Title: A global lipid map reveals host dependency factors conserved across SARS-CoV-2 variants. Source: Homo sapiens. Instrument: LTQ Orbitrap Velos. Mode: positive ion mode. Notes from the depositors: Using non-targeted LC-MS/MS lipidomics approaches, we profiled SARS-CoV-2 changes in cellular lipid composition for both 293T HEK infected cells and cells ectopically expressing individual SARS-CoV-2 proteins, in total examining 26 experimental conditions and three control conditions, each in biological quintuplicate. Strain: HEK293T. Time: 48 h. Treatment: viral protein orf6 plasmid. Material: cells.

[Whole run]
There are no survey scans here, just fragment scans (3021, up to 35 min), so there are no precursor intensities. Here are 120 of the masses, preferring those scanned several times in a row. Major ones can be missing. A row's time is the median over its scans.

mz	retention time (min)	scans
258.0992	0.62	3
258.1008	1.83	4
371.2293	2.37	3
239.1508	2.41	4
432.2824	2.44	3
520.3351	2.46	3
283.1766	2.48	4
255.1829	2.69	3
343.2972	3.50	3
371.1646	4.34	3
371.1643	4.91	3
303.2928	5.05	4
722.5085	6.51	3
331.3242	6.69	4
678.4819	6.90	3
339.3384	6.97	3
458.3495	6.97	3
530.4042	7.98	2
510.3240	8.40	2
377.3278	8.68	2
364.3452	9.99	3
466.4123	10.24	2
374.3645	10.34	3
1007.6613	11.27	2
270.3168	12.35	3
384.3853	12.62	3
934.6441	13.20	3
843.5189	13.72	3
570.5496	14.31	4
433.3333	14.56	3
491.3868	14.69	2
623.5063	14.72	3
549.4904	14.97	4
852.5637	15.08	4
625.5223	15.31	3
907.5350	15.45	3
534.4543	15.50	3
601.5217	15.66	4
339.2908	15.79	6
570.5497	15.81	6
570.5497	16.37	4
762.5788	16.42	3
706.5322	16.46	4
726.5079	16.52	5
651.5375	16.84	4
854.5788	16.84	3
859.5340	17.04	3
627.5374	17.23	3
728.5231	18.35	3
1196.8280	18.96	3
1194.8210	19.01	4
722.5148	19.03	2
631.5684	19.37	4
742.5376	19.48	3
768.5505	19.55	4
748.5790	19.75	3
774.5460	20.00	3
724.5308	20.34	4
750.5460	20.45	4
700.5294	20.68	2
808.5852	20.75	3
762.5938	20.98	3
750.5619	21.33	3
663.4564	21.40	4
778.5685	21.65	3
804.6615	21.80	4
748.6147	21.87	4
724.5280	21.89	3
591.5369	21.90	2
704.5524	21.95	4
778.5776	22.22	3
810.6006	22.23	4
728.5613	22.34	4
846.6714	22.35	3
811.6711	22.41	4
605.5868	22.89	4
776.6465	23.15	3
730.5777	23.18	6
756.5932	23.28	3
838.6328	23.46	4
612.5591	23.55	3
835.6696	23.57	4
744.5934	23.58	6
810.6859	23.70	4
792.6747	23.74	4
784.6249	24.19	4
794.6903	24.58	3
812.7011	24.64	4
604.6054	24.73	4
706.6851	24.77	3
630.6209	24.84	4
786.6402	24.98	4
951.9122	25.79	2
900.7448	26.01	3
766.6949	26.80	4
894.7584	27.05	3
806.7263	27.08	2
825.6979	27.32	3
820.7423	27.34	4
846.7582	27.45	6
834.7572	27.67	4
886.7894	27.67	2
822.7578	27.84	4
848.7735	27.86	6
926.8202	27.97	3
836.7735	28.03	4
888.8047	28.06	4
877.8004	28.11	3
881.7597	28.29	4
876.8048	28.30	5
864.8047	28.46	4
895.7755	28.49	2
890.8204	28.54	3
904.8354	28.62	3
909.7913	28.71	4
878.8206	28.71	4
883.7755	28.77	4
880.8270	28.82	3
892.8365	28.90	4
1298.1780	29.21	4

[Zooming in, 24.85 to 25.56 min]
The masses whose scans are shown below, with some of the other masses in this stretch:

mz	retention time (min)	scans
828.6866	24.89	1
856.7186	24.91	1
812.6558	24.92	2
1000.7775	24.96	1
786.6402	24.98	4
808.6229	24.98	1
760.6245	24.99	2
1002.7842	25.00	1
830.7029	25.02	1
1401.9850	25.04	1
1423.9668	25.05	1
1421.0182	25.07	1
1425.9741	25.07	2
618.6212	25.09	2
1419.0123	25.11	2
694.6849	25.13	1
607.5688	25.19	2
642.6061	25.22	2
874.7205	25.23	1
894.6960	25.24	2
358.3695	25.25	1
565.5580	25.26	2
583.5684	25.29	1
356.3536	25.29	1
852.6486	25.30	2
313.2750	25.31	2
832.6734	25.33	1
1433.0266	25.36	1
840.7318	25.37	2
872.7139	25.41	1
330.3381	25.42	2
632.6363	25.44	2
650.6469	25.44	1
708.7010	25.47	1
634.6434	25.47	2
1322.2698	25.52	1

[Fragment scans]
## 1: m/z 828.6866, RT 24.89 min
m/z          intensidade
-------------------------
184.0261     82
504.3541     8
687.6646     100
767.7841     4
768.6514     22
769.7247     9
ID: Ion formula probably C48H95NO7P+. This scan alone may not settle the call. Some main peaks are unassigned, so the spectrum may be mixed.

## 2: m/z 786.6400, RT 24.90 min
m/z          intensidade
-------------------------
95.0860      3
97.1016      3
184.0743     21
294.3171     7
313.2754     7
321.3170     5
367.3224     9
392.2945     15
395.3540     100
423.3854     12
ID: Tentatively the lipid PE O-40:2 (C45H88NO7P, [M+H]+).
Peak formulas, by exact mass: 423.3854: C27H51O3+ | 395.3540: C25H47O3+ | 392.2945: C20H43NO4P+ | 367.3224: C23H43O3+ | 321.3170: C22H41O+ | 313.2754: C19H37O3+ | 294.3171: C20H40N+ | 184.0743: C5H15NO4P+

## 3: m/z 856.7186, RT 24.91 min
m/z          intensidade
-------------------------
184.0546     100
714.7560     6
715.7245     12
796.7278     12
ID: Ion formula probably C50H99NO7P+. This scan alone may not settle the call. Some main peaks are unassigned, so the spectrum may be mixed.

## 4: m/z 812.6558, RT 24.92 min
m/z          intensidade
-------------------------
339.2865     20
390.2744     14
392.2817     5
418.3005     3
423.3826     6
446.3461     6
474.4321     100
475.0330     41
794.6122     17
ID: Likely formula C47H90NO7P ([M+H]+, ion C47H91NO7P+). Class: Glycerophospholipids.
Peak formulas, by exact mass: 474.4321: C31H56NO2+ | 392.2817: C23H38NO4+

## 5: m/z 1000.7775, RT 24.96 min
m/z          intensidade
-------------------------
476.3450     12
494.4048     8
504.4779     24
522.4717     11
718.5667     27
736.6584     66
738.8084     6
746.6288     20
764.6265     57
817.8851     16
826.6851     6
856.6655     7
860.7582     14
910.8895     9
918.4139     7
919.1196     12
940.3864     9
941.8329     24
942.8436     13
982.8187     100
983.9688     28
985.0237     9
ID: Ion formula probably C60H107NO8P+. This scan alone may not settle the call.

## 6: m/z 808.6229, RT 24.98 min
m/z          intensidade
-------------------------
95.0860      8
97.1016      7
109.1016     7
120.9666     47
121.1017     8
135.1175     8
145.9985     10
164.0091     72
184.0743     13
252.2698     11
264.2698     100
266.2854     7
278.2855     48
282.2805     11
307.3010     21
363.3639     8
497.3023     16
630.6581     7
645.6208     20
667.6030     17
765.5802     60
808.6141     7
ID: Elutes with scan 2, and the two masses fit one molecule, C45H88NO7P, as [M+H]+ there and [M+Na]+ here. Without that clue: Ion formula probably C47H87NO7P+. This scan alone may not settle the call.
Peak formulas, by exact mass: 765.5802: C45H82O7P+ (C2H5N lost) | 645.6208: C43H81O3+ | 630.6581: C43H84NO+ | 363.3639: C25H47O+ | 307.3010: C21H39O+ | 282.2805: C18H36NO+ | 278.2855: C19H36N+ | 266.2854: C18H36N+ | 264.2698: C18H34N+ | 252.2698: C17H34N+ | 184.0743: C5H15NO4P+ | 135.1175: C10H15+ | 121.1017: C9H13+ | 109.1016: C8H13+ | 97.1016: C7H13+ | 95.0860: C7H11+

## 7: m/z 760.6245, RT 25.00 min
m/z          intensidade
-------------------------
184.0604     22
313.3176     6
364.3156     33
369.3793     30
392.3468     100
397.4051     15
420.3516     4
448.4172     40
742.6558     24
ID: Ion formula probably C43H87NO7P+.
Peak formulas, by exact mass: 448.4172: C29H54NO2+ | 397.4051: C26H53O2+ | 184.0604: C8H10NO4+

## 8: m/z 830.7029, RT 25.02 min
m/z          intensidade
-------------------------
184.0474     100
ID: Ion formula probably C48H97NO7P+. This scan alone may not settle the call. Some main peaks are unassigned, so the spectrum may be mixed.

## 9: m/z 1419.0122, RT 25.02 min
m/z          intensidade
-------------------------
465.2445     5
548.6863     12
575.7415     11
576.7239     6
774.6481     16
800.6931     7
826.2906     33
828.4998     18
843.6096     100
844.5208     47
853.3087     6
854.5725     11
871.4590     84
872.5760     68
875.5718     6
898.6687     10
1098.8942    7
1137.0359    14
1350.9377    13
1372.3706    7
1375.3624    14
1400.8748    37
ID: Ion formula probably C77H146NO17P2+. Some main peaks are unassigned, so the spectrum may be mixed.

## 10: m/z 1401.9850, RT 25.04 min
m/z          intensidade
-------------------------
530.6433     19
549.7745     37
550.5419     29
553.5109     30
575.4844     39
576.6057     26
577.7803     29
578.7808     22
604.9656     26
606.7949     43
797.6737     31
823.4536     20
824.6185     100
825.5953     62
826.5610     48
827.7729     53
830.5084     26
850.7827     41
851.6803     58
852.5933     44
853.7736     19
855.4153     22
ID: Ion formula probably C77H143O17P2+. Another ion of the same compound would help confirm this. Some main peaks are unassigned, so the spectrum may be mixed.

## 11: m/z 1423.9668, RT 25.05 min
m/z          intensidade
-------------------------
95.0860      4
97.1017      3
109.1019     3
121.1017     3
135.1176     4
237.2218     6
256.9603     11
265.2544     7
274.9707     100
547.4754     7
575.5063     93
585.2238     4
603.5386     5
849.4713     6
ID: Tentatively the lipid CL 68:4 (C77H142O17P2, [M+Na]+).
Peak formulas, by exact mass: 274.9707: C3H10NaO9P2+ | 265.2544: C18H33O+ | 256.9603: C3H8NaO8P2+ | 237.2218: C16H29O+ | 95.0860: C7H11+

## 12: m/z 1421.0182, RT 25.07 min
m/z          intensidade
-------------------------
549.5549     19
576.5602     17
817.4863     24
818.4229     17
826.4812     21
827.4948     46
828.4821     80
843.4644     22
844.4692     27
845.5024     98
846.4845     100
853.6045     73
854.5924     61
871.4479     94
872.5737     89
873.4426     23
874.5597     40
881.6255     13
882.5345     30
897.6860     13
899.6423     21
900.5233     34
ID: Ion formula probably C77H146NO17P2+. The selected precursor is its M+2 isotope peak.

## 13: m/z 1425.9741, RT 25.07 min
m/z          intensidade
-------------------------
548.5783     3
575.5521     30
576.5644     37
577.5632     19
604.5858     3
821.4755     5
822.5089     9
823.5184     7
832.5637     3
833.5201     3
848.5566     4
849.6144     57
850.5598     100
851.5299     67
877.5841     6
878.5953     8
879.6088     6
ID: Ion formula probably C77H142NaO17P2+. The selected precursor is its M+2 isotope peak.

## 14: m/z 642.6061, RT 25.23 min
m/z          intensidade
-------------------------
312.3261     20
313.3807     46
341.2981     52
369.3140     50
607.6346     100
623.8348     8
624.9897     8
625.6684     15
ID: Ion formula probably C39H80NO5+. Some main peaks are unassigned, so the spectrum may be mixed.

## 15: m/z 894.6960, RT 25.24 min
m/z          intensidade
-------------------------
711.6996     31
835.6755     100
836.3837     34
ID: Composition C50H98NNaO8P+; not identified further. Another ion of the same compound would help confirm this.

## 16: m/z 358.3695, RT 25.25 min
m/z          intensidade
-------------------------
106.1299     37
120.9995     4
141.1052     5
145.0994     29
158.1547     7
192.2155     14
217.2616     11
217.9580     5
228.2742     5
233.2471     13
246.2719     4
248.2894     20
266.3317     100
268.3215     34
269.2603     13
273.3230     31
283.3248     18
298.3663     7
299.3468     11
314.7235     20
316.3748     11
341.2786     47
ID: Ion formula probably C22H48NO2+.

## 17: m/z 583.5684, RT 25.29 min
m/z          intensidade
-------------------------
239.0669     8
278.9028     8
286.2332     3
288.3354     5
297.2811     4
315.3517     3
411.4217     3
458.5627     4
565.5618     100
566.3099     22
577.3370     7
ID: Ion formula probably C37H75O4+.

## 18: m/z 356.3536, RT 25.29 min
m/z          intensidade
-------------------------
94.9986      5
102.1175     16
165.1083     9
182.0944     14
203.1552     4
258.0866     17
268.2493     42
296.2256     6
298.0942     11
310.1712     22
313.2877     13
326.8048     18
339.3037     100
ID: Ion formula probably C22H46NO2+. Some main peaks are unassigned, so the spectrum may be mixed.

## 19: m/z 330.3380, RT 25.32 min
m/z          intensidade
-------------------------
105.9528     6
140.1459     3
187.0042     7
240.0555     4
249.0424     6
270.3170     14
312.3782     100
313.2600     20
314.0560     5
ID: Ion formula probably C20H44NO2+. Some main peaks are unassigned, so the spectrum may be mixed.

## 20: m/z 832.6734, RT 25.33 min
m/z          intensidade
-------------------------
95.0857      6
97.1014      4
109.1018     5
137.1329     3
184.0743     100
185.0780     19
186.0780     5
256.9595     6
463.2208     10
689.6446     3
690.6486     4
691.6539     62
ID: Ion formula probably C47H93NO8P+. The selected precursor is its M+2 isotope peak.

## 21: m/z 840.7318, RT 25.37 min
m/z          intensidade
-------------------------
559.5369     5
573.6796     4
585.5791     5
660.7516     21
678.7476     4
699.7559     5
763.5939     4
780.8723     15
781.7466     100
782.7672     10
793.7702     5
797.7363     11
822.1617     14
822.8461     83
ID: Ion formula probably C50H98NO8+. Some main peaks are unassigned, so the spectrum may be mixed.

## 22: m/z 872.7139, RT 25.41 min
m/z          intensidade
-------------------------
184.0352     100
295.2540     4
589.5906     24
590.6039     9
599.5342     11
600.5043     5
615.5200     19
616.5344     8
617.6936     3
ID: Composition C50H99NO8P+; not identified further. This scan alone may not settle the call.

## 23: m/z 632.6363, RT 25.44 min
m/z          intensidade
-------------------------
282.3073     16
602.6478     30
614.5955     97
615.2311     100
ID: Composition C42H82NO2+; not identified further. This scan alone may not settle the call. Some main peaks are unassigned, so the spectrum may be mixed.

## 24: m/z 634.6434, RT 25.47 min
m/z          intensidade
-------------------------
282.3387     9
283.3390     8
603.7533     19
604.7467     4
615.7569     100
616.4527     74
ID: Composition C42H82NO2+; not identified further. The selected precursor is its M+2 isotope peak.

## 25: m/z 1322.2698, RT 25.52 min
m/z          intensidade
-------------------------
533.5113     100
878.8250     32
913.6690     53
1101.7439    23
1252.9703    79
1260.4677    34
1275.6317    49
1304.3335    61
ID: Ion formula probably C84H166N2NaO6+. Another ion of the same compound would help confirm this.

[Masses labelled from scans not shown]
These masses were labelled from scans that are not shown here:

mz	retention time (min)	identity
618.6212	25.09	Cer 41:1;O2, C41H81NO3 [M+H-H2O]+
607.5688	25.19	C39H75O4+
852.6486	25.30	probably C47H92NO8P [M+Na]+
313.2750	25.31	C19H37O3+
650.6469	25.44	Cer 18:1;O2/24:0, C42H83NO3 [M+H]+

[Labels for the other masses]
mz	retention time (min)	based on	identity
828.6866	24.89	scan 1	tentatively C48H95NO7P+ (the spectrum may be mixed)
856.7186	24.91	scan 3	tentatively C50H99NO7P+ (the spectrum may be mixed)
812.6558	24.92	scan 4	probably C47H90NO7P [M+H]+
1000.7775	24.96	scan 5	tentatively C60H107NO8P+
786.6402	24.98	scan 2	tentatively PE O-40:2, C45H88NO7P [M+H]+
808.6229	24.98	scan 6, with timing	tentatively C47H87NO7P+, though it may just be [M+Na]+ of the molecule that gives 786.6402 (tentatively PE O-40:2)
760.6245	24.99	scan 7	tentatively C43H87NO7P+
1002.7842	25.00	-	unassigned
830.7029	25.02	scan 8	tentatively C48H97NO7P+ (the spectrum may be mixed)
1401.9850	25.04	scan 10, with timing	probably [M+H]+ of the molecule that gives 1423.9668 (tentatively CL 68:4)
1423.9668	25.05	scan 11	tentatively CL 68:4, C77H142O17P2 [M+Na]+
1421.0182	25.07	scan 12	perhaps an isotope peak of C77H146NO17P2+
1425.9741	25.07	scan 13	perhaps an isotope peak of C77H142NaO17P2+
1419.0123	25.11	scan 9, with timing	probably [M+NH4]+ of the molecule that gives 1423.9668 (tentatively CL 68:4)
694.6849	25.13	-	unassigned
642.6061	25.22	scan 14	tentatively C39H80NO5+ (the spectrum may be mixed)
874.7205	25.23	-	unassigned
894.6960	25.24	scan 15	probably C50H98NNaO8P+
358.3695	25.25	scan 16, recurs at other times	tentatively C22H48NO2+ (perhaps background, or a peak's tail)
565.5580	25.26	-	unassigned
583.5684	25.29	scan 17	tentatively C37H75O4+
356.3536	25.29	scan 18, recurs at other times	tentatively C22H46NO2+ (the spectrum may be mixed) (perhaps background, or a peak's tail)
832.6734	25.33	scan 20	perhaps an isotope peak of C47H93NO8P+
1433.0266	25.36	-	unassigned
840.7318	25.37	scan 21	tentatively C50H98NO8+ (the spectrum may be mixed)
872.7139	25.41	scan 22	probably C50H99NO8P+
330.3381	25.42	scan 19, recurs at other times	tentatively C20H44NO2+ (the spectrum may be mixed) (perhaps background, or a peak's tail)
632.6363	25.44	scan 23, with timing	probably [M+H-H2O]+ of the molecule that gives 650.6469 (Cer 18:1;O2/24:0)
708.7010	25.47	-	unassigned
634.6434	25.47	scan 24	perhaps an isotope peak of C42H82NO2+
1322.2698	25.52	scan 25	tentatively C84H166N2NaO6+

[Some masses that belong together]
- At 25.05 min, 3 masses probably come from one molecule, tentatively CL 68:4 (C77H142O17P2): 1423.9668 [M+Na]+, 1401.9850 [M+H]+ and 1419.0123 [M+NH4]+.
- At 25.44 min, 2 masses probably come from one molecule, Cer 18:1;O2/24:0 (C42H83NO3): 650.6469 [M+H]+ and 632.6363 [M+H-H2O]+.